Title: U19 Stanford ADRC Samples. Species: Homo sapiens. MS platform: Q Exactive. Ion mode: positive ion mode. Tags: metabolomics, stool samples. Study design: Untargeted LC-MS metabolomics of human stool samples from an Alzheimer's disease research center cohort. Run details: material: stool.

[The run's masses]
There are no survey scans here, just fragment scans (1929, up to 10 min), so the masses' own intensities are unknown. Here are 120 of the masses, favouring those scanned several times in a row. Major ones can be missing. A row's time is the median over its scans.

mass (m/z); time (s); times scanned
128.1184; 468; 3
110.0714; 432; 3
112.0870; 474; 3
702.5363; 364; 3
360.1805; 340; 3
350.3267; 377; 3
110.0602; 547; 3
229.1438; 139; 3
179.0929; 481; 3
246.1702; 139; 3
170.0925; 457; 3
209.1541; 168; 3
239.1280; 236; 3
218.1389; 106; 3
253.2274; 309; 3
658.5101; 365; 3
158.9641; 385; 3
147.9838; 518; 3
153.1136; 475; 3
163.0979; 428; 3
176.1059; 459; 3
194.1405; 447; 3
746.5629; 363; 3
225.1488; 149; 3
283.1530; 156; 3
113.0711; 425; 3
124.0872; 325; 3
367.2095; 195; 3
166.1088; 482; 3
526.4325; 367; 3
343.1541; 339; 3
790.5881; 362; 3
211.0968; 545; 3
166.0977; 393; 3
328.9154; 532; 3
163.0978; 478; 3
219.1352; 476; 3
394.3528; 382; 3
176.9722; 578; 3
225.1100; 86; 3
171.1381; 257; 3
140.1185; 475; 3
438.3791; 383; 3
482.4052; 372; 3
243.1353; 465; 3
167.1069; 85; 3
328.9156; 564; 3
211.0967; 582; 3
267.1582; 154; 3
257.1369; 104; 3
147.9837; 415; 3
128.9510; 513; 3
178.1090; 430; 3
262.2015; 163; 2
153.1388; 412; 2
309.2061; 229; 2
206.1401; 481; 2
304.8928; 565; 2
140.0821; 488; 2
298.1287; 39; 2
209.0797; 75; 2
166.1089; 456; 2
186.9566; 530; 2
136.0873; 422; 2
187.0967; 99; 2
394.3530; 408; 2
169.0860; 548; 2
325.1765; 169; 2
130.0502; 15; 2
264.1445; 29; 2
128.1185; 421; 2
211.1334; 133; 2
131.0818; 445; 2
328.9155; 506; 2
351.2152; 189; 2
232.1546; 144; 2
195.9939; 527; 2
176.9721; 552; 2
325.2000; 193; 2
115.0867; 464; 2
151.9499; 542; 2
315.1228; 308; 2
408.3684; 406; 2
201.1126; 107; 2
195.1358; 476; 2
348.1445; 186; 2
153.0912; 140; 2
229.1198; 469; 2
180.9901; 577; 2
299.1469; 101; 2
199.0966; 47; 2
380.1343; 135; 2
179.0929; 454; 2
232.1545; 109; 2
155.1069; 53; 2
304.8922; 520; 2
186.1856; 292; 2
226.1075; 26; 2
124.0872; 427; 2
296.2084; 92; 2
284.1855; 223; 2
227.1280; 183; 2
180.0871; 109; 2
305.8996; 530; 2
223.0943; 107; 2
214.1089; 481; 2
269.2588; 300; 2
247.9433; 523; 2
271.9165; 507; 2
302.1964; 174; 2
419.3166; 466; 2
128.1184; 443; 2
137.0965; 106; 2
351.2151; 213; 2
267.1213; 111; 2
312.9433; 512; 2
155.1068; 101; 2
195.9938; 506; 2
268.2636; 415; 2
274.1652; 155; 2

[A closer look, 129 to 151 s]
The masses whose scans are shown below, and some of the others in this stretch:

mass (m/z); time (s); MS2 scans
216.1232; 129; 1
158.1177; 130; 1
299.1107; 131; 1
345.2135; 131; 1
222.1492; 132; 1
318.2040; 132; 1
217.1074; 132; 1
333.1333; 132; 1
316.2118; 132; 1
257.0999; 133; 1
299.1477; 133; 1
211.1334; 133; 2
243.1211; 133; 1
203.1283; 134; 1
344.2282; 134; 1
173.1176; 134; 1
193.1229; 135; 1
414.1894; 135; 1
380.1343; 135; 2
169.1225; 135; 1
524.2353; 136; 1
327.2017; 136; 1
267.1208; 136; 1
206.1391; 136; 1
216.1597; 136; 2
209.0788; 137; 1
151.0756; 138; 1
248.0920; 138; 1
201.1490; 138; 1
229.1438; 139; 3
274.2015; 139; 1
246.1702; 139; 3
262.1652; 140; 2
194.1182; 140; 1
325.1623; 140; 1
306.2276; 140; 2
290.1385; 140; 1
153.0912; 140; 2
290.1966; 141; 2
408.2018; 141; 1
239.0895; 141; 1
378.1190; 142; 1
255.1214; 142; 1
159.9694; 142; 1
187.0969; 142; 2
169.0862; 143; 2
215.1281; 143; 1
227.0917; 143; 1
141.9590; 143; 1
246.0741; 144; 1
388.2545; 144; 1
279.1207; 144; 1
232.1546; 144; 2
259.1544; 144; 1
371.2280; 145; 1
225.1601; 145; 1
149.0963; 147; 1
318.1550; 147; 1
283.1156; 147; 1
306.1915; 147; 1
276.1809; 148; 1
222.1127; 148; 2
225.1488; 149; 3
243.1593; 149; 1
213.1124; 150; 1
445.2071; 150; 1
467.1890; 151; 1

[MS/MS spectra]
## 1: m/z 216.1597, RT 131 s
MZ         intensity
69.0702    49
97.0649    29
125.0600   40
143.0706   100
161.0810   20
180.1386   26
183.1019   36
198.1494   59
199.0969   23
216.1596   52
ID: Composition C11H22NO3+; not identified further.
Peaks:
- 69.0702: C5H9+
- 97.0649: C6H9O+
- 143.0706: C7H11O3+ (loss of C4H11N)
- 180.1386: C11H18NO+ (loss of 2 H2O)
- 198.1494: C11H20NO2+ (loss of H2O)
- 216.1596: precursor

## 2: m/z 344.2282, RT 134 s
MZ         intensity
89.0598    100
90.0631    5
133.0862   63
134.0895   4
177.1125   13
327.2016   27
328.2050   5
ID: Best structure, with high confidence: heptaethylene glycol, OCCOCCOCCOCCOCCOCCOCCO (C14H30O8, [M+NH4]+).
Candidates for C14H30O8 [M+NH4]+, with the chance of each:
- 96% heptaethylene glycol, OCCOCCOCCOCCOCCOCCOCCO
- 4% none of these
Peaks:
- 89.0598: C4H9O2+
- 133.0862: C6H13O3+
- 177.1125: C8H17O4+
- 327.2016: C14H31O8+ (loss of NH3)

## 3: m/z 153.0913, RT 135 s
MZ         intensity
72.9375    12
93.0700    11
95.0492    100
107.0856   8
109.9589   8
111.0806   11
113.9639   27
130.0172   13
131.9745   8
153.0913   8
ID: Likely formula C9H12O2 ([M+H]+, ion C9H13O2+).
Peaks:
- 93.0700: C7H9+ (loss of C2H4O2)
- 95.0492: C6H7O+ (loss of C3H6O)
- 107.0856: C8H11+ (loss of CH2O2)
- 111.0806: C7H11O+ (loss of C2H2O)
- 153.0913: precursor

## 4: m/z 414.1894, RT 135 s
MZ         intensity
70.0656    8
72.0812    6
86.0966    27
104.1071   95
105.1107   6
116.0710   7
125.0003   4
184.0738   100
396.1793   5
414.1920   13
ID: Tentatively the lipid LPC 8:1;O2 (C16H32NO9P, [M+H]+).
Peaks:
- 70.0656: C4H8N+
- 72.0812: C4H10N+
- 86.0966: C5H12N+
- 104.1071: C5H14NO+
- 116.0710: C5H10NO2+
- 184.0738: C5H15NO4P+
- 396.1793: C16H31NO8P+ (loss of H2O)
- 414.1920: precursor

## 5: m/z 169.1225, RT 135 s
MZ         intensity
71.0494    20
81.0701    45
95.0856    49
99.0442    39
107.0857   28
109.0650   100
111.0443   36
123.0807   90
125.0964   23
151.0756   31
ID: Composition C10H17O2+; not identified further.
Peaks:
- 71.0494: C4H7O+ (loss of C6H10O)
- 81.0701: C6H9+ (loss of C4H8O2)
- 95.0856: C7H11+ (loss of C3H6O2)
- 99.0442: C5H7O2+ (loss of C5H10)
- 107.0857: C8H11+ (loss of C2H6O2)
- 109.0650: C7H9O+ (loss of C3H8O)
- 111.0443: C6H7O2+ (loss of C4H10)
- 123.0807: C8H11O+ (loss of C2H6O)
- 125.0964: C8H13O+ (loss of C2H4O)

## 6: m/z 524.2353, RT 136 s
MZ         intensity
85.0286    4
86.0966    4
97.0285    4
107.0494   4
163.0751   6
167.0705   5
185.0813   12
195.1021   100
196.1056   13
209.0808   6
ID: Likely formula C22H34O13 ([M+NH4]+, ion C22H38NO13+).
Peaks:
- 85.0286: C4H5O2+
- 97.0285: C5H5O2+
- 163.0751: C10H11O2+
- 167.0705: C9H11O3+
- 185.0813: C9H13O4+
- 195.1021: C11H15O3+
- 209.0808: C11H13O4+

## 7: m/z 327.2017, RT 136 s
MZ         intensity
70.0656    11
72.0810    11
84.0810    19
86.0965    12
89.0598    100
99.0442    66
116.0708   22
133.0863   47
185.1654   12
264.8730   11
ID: Appears at about the same time as scan 2, and the two masses fit one molecule, C14H30O8, as [M+NH4]+ there and [M+H]+ here. From this scan alone: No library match. No formula scored well. By mass alone: 133.0863 C6H13O3+, 116.0708 C5H10NO2+, 99.0442 C5H7O2+, 89.0598 C4H9O2+, 86.0965 C5H12N+, 84.0810 C5H10N+, 72.0810 C4H10N+, 70.0656 C4H8N+. Commonly read as 133.0863 (polyethylene glycol unit), 89.0598 (polyethylene glycol unit), 84.0810 (lysine or pipecolate immonium), though other structures fit.

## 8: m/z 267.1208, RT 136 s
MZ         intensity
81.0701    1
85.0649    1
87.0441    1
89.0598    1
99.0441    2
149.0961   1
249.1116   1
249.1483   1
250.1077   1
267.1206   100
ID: Likely formula C12H20O5 ([M+Na]+, ion C12H20NaO5+). A better scan would help confirm this.
Peaks:
- 81.0701: C6H9+
- 85.0649: C5H9O+
- 87.0441: C4H7O2+
- 89.0598: C4H9O2+
- 99.0441: C5H7O2+
- 149.0961: C10H13O+
- 267.1206: precursor

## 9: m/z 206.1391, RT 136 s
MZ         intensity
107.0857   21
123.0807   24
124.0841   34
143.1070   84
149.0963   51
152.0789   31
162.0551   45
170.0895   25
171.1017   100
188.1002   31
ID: Likely formula C9H16O4 ([M+NH4]+, ion C9H20NO4+).

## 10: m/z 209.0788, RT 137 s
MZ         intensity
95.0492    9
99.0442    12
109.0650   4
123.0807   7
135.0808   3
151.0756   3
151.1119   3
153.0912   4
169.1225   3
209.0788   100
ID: Likely formula C9H14O4 ([M+Na]+, ion C9H14NaO4+). This ion alone may not settle the call.
Peaks:
- 95.0492: C6H7O+
- 99.0442: C5H7O2+
- 109.0650: C7H9O+
- 123.0807: C8H11O+ (loss of CH3NaO3)
- 135.0808: C9H11O+
- 151.0756: C9H11O2+
- 209.0788: precursor

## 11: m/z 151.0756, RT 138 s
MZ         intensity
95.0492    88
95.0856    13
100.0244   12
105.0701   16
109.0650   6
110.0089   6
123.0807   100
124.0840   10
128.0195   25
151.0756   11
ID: Appears at about the same time as scan 10, and together they fit one molecule, C9H14O4, as [M+Na]+ there and [M+H-2H2O]+ here. So this ion is probably C9H11O2+.
Peaks:
- 95.0492: C6H7O+ (loss of C3H4O)
- 95.0856: C7H11+ (loss of C2O2)
- 105.0701: C8H9+ (loss of CH2O2)
- 109.0650: C7H9O+ (loss of C2H2O)
- 123.0807: C8H11O+ (loss of CO)
- 151.0756: precursor

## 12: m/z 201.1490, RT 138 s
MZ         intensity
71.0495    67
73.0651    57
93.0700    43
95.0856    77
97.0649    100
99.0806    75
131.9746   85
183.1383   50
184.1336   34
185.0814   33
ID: Likely formula C11H20O3 ([M+H]+, ion C11H21O3+).
Peaks:
- 71.0495: C4H7O+
- 73.0651: C4H9O+
- 93.0700: C7H9+
- 95.0856: C7H11+
- 97.0649: C6H9O+
- 99.0806: C6H11O+
- 183.1383: C11H19O2+ (loss of H2O)

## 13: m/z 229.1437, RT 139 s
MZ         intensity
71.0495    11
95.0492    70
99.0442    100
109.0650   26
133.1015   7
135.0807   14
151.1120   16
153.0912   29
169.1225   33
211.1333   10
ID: Likely formula C12H20O4 ([M+H]+, ion C12H21O4+).
Peaks:
- 71.0495: C4H7O+
- 95.0492: C6H7O+
- 99.0442: C5H7O2+
- 109.0650: C7H9O+
- 133.1015: C10H13+
- 135.0807: C9H11O+
- 151.1120: C10H15O+ (loss of C2H6O3)
- 153.0912: C9H13O2+ (loss of C3H8O2)
- 169.1225: C10H17O2+ (loss of C2H4O2)
- 211.1333: C12H19O3+ (loss of H2O)

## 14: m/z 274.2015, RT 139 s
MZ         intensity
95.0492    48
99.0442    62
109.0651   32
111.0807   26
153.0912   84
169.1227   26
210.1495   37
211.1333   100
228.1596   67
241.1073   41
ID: Best ion formula, uncertain: C14H28NO4+.
Peaks:
- 95.0492: C6H7O+
- 99.0442: C5H7O2+
- 109.0651: C7H9O+
- 111.0807: C7H11O+
- 169.1227: C10H17O2+
- 210.1495: C12H20NO2+
- 211.1333: C12H19O3+
- 228.1596: C12H22NO3+ (loss of C2H6O)

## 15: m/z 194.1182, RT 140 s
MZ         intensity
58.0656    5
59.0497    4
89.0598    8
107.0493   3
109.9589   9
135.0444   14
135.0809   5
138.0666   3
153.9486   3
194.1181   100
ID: Best ion formula, uncertain: C11H16NO2+.
Candidates, with the chance of each:
- 23% (4-carboxyphenyl)methyl-trimethylazanium, C[N+](C)(C)Cc1ccc(C(=O)O)cc1 as [M]+
- 8% 1,3-Benzodioxolylbutanamine, CCC(N)Cc1ccc2c(c1)OCO2 as [M+H]+
- 69% none of these
Peaks:
- 58.0656: C3H8N+
- 59.0497: C3H7O+
- 107.0493: C7H7O+ (loss of C4H9NO)
- 135.0444: C8H7O2+ (loss of C3H9N)
- 135.0809: C9H11O+ (loss of C2H5NO)
- 194.1181: precursor

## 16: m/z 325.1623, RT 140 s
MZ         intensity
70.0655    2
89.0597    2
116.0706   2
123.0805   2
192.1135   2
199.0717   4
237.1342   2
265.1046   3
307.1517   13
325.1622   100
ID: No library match. No formula scored well. Losses from the precursor: H2O to 307.1517. By mass alone: 123.0805 C8H11O+, 116.0706 C5H10NO2+, 89.0597 C4H9O2+, 70.0655 C4H8N+. Commonly read as 89.0597 (polyethylene glycol unit), 70.0655 (proline immonium), though other structures fit.

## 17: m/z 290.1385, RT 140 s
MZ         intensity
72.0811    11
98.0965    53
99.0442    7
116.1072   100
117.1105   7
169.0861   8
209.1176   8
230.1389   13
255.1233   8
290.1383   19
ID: Composition C16H20NO4+; not identified further.
Candidates for C16H19NO4 [M+H]+, with the chance of each:
- 11% CC(C)NCC(O)COC1=CC(=O)C(=O)c2ccccc21
- 8% CCCNCC(O)COC1=CC(=O)c2ccccc2C1=O (in silico)
- 3% CCCNCC(O)COC1=CC(=O)C(=O)c2ccccc21 (in silico)
- 78% none of these
Peaks:
- 72.0811: C4H10N+
- 98.0965: C6H12N+
- 99.0442: C5H7O2+
- 116.1072: C6H14NO+
- 169.0861: C9H13O3+
- 209.1176: C12H17O3+ (loss of C4H3NO)
- 290.1383: precursor

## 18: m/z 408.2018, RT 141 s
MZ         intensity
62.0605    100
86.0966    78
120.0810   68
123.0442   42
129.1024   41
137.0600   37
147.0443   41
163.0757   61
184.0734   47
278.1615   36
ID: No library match. Ranked ion formulas (unconfirmed): C21H30NO7+, score 0.81. If C21H30NO7+: peaks explained: 278.1615 C12H24NO6+, 163.0757 C10H11O2+, 147.0443 C9H7O2+, 137.0600 C8H9O2+, 123.0442 C7H7O2+.

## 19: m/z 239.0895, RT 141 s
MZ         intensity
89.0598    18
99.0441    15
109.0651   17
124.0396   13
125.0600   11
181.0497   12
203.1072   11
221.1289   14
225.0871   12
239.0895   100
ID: Likely formula C10H16O5 ([M+Na]+, ion C10H16NaO5+). This ion alone may not settle the call.
Peaks:
- 89.0598: C4H9O2+
- 99.0441: C5H7O2+
- 109.0651: C7H9O+
- 125.0600: C7H9O2+
- 239.0895: precursor

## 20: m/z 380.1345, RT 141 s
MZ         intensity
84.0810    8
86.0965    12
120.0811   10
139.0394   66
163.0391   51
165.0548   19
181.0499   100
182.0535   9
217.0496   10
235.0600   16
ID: Likely formula C18H18O8 ([M+NH4]+, ion C18H22NO8+).
Peaks:
- 139.0394: C7H7O3+
- 163.0391: C9H7O3+
- 165.0548: C9H9O3+
- 181.0499: C9H9O4+
- 217.0496: C12H9O4+
- 235.0600: C12H11O5+

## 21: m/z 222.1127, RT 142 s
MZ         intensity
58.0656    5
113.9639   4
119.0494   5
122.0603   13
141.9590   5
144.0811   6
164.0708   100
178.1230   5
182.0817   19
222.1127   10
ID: Likely formula C12H15NO3 ([M+H]+, ion C12H16NO3+).
Peaks:
- 58.0656: C3H8N+
- 119.0494: C8H7O+
- 122.0603: C7H8NO+
- 144.0811: C10H10N+ (loss of C2H6O3)
- 164.0708: C9H10NO2+ (loss of C3H6O)
- 178.1230: C11H16NO+ (loss of CO2)
- 182.0817: C9H12NO3+ (loss of C3H4)
- 222.1127: precursor

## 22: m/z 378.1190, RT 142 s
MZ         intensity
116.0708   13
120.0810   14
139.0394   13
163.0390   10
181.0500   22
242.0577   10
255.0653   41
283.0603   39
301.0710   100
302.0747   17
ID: Likely formula C18H16O8 ([M+NH4]+, ion C18H20NO8+).
Peaks:
- 139.0394: C7H7O3+
- 163.0390: C9H7O3+
- 181.0500: C9H9O4+
- 242.0577: C14H10O4+•
- 255.0653: C15H11O4+
- 283.0603: C16H11O5+
- 301.0710: C16H13O6+ (loss of C2H7NO2)

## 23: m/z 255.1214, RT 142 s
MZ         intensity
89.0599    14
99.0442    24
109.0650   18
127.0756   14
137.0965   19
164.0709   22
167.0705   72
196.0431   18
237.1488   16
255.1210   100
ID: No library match. No formula scored well. By mass alone: 137.0965 C9H13O+, 127.0756 C7H11O2+, 109.0650 C7H9O+, 99.0442 C5H7O2+, 89.0599 C4H9O2+. Commonly read as 89.0599 (polyethylene glycol unit), though other structures fit.

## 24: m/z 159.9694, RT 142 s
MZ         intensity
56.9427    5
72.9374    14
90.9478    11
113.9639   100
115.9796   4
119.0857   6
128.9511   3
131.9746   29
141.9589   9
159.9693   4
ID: Reads as inorganic or metal-containing ion.

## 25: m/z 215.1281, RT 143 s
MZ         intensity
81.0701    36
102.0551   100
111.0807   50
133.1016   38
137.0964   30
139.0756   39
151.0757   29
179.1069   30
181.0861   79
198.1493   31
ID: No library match. No formula scored well. Losses from the precursor: 2 H2O to 179.1069. By mass alone: 137.0964 C9H13O+, 111.0807 C7H11O+, 81.0701 C6H9+.

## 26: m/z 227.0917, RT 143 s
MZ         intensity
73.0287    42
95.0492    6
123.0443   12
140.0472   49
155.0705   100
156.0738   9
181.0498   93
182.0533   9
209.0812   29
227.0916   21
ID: Likely formula C11H14O5 ([M+H]+, ion C11H15O5+).
Candidates for C11H14O5 [M+H]+, with the chance of each:
- 44% COc1cc(C(=O)CCO)cc(OC)c1O
- 3% COc1cc(C(=O)CCO)cc(CO)c1O
- 53% none of these
Peaks:
- 73.0287: C3H5O2+
- 95.0492: C6H7O+
- 123.0443: C7H7O2+
- 140.0472: C7H8O3+•
- 155.0705: C8H11O3+ (loss of C3H4O2)
- 181.0498: C9H9O4+ (loss of C2H6O)
- 209.0812: C11H13O4+ (loss of H2O)
- 227.0916: precursor

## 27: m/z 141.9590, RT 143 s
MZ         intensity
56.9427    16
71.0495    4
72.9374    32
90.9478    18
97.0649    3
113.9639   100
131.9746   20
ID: Reads as inorganic or metal-containing ion.

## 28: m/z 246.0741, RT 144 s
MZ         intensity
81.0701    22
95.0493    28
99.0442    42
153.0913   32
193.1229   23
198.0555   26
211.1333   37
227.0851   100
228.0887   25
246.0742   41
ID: Composition C11H13NNaO4+; not identified further. This ion alone may not settle the call.

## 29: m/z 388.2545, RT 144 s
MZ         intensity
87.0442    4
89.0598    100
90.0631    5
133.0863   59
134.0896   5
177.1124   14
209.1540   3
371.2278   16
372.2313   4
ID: [M+NH4]+ of C16H34O9, probably Octaethylene glycol, OCCOCCOCCOCCOCCOCCOCCOCCO.
Candidates for C16H34O9 [M+NH4]+, with the chance of each:
- 89% Octaethylene glycol, OCCOCCOCCOCCOCCOCCOCCOCCO
- 11% none of these
Peaks:
- 89.0598: C4H9O2+
- 133.0863: C6H13O3+
- 177.1124: C8H17O4+
- 371.2278: C16H35O9+ (loss of NH3)

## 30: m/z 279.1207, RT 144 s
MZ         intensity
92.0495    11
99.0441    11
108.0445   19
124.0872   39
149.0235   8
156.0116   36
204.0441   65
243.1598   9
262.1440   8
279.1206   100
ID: Best ion formula, uncertain: C13H20NaO5+. This ion alone may not settle the call.

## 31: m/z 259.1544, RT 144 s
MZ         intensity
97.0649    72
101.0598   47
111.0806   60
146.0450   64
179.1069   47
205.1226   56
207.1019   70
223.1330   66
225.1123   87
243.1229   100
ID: Composition C13H23O5+; not identified further.
Peaks:
- 97.0649: C6H9O+
- 101.0598: C5H9O2+
- 111.0806: C7H11O+
- 179.1069: C11H15O2+
- 205.1226: C13H17O2+ (loss of 3 H2O)
- 207.1019: C12H15O3+
- 223.1330: C13H19O3+ (loss of 2 H2O)
- 225.1123: C12H17O4+
- 243.1229: C12H19O5+ (loss of CH4)

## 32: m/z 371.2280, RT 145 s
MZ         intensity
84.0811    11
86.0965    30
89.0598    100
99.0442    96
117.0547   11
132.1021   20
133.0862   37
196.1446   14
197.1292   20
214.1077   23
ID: Elutes with scan 29, and the two masses fit one molecule, C16H34O9, as [M+NH4]+ there and [M+H]+ here. From this scan alone: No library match. No formula scored well. By mass alone: 133.0862 C6H13O3+, 132.1021 C6H14NO2+, 117.0547 C5H9O3+, 99.0442 C5H7O2+, 89.0598 C4H9O2+, 86.0965 C5H12N+, 84.0811 C5H10N+. Commonly read as 133.0862 (polyethylene glycol unit), 89.0598 (polyethylene glycol unit), 86.0965 (leucine or isoleucine immonium), though other structures fit.

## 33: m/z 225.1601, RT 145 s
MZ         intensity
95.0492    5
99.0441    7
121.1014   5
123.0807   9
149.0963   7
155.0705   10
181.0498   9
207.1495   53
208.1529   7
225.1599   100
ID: Likely formula C12H20N2O2 ([M+H]+, ion C12H21N2O2+).
Peaks:
- 95.0492: C6H7O+
- 99.0441: C5H7O2+
- 121.1014: C9H13+
- 123.0807: C8H11O+
- 149.0963: C10H13O+ (loss of C2H8N2O)
- 207.1495: C12H19N2O+ (loss of H2O)
- 225.1599: precursor

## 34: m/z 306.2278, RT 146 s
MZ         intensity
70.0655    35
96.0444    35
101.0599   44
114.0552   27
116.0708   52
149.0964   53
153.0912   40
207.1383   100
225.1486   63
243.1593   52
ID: Best ion formula, uncertain: C15H32NO5+. A better scan would help confirm this.
Peaks:
- 101.0599: C5H9O2+
- 149.0964: C10H13O+
- 153.0912: C9H13O2+
- 207.1383: C13H19O2+
- 225.1486: C13H21O3+
- 243.1593: C13H23O4+

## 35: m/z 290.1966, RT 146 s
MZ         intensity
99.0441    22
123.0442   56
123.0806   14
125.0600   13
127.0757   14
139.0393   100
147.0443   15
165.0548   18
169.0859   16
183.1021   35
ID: Likely formula C14H27NO5 ([M+H]+, ion C14H28NO5+). A better scan would help confirm this.
Peaks:
- 99.0441: C5H7O2+
- 123.0442: C7H7O2+
- 123.0806: C8H11O+
- 125.0600: C7H9O2+
- 127.0757: C7H11O2+
- 139.0393: C7H7O3+
- 147.0443: C9H7O2+

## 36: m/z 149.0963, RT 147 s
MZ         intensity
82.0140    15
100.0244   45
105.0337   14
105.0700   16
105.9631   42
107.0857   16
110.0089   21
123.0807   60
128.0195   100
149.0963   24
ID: Best ion formula, uncertain: C10H13O+. Some main peaks are unassigned, so the spectrum may be mixed.

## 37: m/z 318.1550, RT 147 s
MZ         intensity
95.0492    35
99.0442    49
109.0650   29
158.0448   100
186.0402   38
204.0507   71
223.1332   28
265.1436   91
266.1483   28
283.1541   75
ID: Composition C14H24NO7+; not identified further.
Peaks:
- 95.0492: C6H7O+
- 99.0442: C5H7O2+
- 109.0650: C7H9O+
- 158.0448: C6H8NO4+
- 186.0402: C7H8NO5+
- 204.0507: C7H10NO6+
- 223.1332: C13H19O3+ (loss of CH5NO4)

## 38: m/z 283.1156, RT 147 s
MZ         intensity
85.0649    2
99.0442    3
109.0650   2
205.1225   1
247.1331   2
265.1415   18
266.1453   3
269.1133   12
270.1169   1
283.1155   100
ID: Best ion formula, uncertain: C12H20NaO6+. This ion alone may not settle the call.

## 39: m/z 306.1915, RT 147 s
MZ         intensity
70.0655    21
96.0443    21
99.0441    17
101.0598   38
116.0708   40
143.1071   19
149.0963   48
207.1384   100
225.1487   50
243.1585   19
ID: Best ion formula, uncertain: C14H28NO6+.
Peaks:
- 99.0441: C5H7O2+
- 101.0598: C5H9O2+
- 143.1071: C8H15O2+
- 149.0963: C10H13O+
- 207.1384: C13H19O2+
- 225.1487: C13H21O3+
- 243.1585: C13H23O4+ (loss of CH5NO2)

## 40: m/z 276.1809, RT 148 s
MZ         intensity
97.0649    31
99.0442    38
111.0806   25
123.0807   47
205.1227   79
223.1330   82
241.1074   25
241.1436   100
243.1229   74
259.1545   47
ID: Likely formula C13H22O5 ([M+NH4]+, ion C13H26NO5+).
Peaks:
- 97.0649: C6H9O+
- 99.0442: C5H7O2+
- 111.0806: C7H11O+
- 123.0807: C8H11O+
- 205.1227: C13H17O2+
- 223.1330: C13H19O3+ (loss of 2 H2O + NH3)
- 241.1436: C13H21O4+ (loss of H2O + NH3)
- 259.1545: C13H23O5+ (loss of NH3)

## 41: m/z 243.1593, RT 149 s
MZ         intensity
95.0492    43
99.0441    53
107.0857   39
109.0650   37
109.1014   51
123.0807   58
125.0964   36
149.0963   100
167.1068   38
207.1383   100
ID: Level 4: C13H23O4+.
Peaks:
- 95.0492: C6H7O+
- 99.0441: C5H7O2+
- 107.0857: C8H11+
- 109.0650: C7H9O+
- 109.1014: C8H13+
- 123.0807: C8H11O+
- 125.0964: C8H13O+
- 149.0963: C10H13O+
- 167.1068: C10H15O2+ (loss of C3H8O2)
- 207.1383: C13H19O2+ (loss of 2 H2O)

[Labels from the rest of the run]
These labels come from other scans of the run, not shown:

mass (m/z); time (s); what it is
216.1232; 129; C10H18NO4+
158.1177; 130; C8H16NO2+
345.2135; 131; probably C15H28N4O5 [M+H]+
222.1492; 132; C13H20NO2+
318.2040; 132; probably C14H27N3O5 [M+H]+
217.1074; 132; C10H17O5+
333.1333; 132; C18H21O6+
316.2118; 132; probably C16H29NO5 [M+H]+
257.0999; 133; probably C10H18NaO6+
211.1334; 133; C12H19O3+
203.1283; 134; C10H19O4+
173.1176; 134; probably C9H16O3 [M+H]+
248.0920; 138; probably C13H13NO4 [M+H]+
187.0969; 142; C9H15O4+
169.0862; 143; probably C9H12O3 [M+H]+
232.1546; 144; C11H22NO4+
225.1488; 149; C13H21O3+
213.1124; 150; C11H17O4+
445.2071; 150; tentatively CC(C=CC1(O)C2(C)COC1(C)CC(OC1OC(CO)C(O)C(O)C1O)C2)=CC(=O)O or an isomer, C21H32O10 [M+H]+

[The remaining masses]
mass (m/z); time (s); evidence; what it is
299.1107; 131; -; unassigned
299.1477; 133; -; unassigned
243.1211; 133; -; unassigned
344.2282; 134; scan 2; heptaethylene glycol, C14H30O8 [M+NH4]+, usually a lab contaminant
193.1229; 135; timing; probably [M+H-2H2O]+ of the molecule that gives 229.1438 (C12H20O4)
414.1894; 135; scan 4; tentatively LPC 8:1;O2, C16H32NO9P [M+H]+
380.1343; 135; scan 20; probably C18H18O8 [M+NH4]+
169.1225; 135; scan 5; C10H17O2+
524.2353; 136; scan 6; probably C22H34O13 [M+NH4]+
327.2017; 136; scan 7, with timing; probably [M+H]+ of the molecule that gives 344.2282 (heptaethylene glycol), usually a lab contaminant
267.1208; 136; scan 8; probably C12H20O5 [M+Na]+
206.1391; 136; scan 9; probably C9H16O4 [M+NH4]+
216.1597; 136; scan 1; C11H22NO3+
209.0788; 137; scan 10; probably C9H14O4 [M+Na]+
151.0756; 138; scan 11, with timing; probably [M+H-2H2O]+ of the molecule that gives 209.0788 (C9H14O4)
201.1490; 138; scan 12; probably C11H20O3 [M+H]+
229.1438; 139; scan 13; probably C12H20O4 [M+H]+
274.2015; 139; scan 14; tentatively C14H28NO4+
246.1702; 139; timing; probably [M+NH4]+ of the molecule that gives 229.1438 (C12H20O4)
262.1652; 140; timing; probably [M+NH4]+ of the molecule that gives 267.1208 (C12H20O5)
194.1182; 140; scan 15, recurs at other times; tentatively C11H16NO2+ (perhaps background, or a peak's tail)
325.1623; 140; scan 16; unassigned
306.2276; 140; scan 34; tentatively C15H32NO5+
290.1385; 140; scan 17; C16H20NO4+
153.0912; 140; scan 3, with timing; probably [M+H-2H2O]+ of the molecule that gives 206.1391 (C9H16O4)
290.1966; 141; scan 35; probably C14H27NO5 [M+H]+
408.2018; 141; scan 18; unassigned
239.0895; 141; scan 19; probably C10H16O5 [M+Na]+
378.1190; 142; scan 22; probably C18H16O8 [M+NH4]+
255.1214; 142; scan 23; unassigned
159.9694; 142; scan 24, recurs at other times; probably an inorganic or metal-containing ion (perhaps background, or a peak's tail)
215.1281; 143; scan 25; unassigned
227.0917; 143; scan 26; probably C11H14O5 [M+H]+
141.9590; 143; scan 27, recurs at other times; probably an inorganic or metal-containing ion (perhaps background, or a peak's tail)
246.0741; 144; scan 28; probably C11H13NNaO4+
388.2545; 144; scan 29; likely Octaethylene glycol, C16H34O9 [M+NH4]+, usually a lab contaminant
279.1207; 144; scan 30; tentatively C13H20NaO5+
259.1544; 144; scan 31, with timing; probably [M+H]+ of the molecule that gives 276.1809 (C13H22O5)
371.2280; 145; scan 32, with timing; probably [M+H]+ of the molecule that gives 388.2545 (likely Octaethylene glycol), usually a lab contaminant
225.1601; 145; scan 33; probably C12H20N2O2 [M+H]+
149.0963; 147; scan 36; tentatively C10H13O+ (the spectrum may be mixed)
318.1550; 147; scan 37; C14H24NO7+
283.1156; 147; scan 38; tentatively C12H20NaO6+
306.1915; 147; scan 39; tentatively C14H28NO6+
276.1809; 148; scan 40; probably C13H22O5 [M+NH4]+
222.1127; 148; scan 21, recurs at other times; probably C12H15NO3 [M+H]+ (perhaps background, or a peak's tail)
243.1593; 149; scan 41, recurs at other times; C13H23O4+ (perhaps background, or a peak's tail)
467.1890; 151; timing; probably [M+Na]+ of the molecule that gives 445.2071 (C21H32O10)

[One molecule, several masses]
- At 134 s, 2 masses probably come from one molecule, heptaethylene glycol (C14H30O8), usually a lab contaminant: 344.2282 [M+NH4]+ and 327.2017 [M+H]+.
- At 136 s, 2 masses probably come from one molecule, C12H20O5: 267.1208 [M+Na]+ and 262.1652 [M+NH4]+.
- At 136 s, 2 masses probably come from one molecule, C9H16O4: 206.1391 [M+NH4]+ and 153.0912 [M+H-2H2O]+.
- At 137 s, 2 masses probably come from one molecule, C9H14O4: 209.0788 [M+Na]+ and 151.0756 [M+H-2H2O]+.
- At 139 s, 3 masses probably come from one molecule, C12H20O4: 229.1438 [M+H]+, 246.1702 [M+NH4]+ and 193.1229 [M+H-2H2O]+.
- At 144 s, 2 masses probably come from one molecule, likely Octaethylene glycol (C16H34O9), usually a lab contaminant: 388.2545 [M+NH4]+ and 371.2280 [M+H]+.
- At 148 s, 2 masses probably come from one molecule, C13H22O5: 276.1809 [M+NH4]+ and 259.1544 [M+H]+.
- At 150 s, 2 masses probably come from one molecule, tentatively CC(C=CC1(O)C2(C)COC1(C)CC(OC1OC(CO)C(O)C(O)C1O)C2)=CC(=O)O or an isomer (C21H32O10): 445.2071 [M+H]+ and 467.1890 [M+Na]+.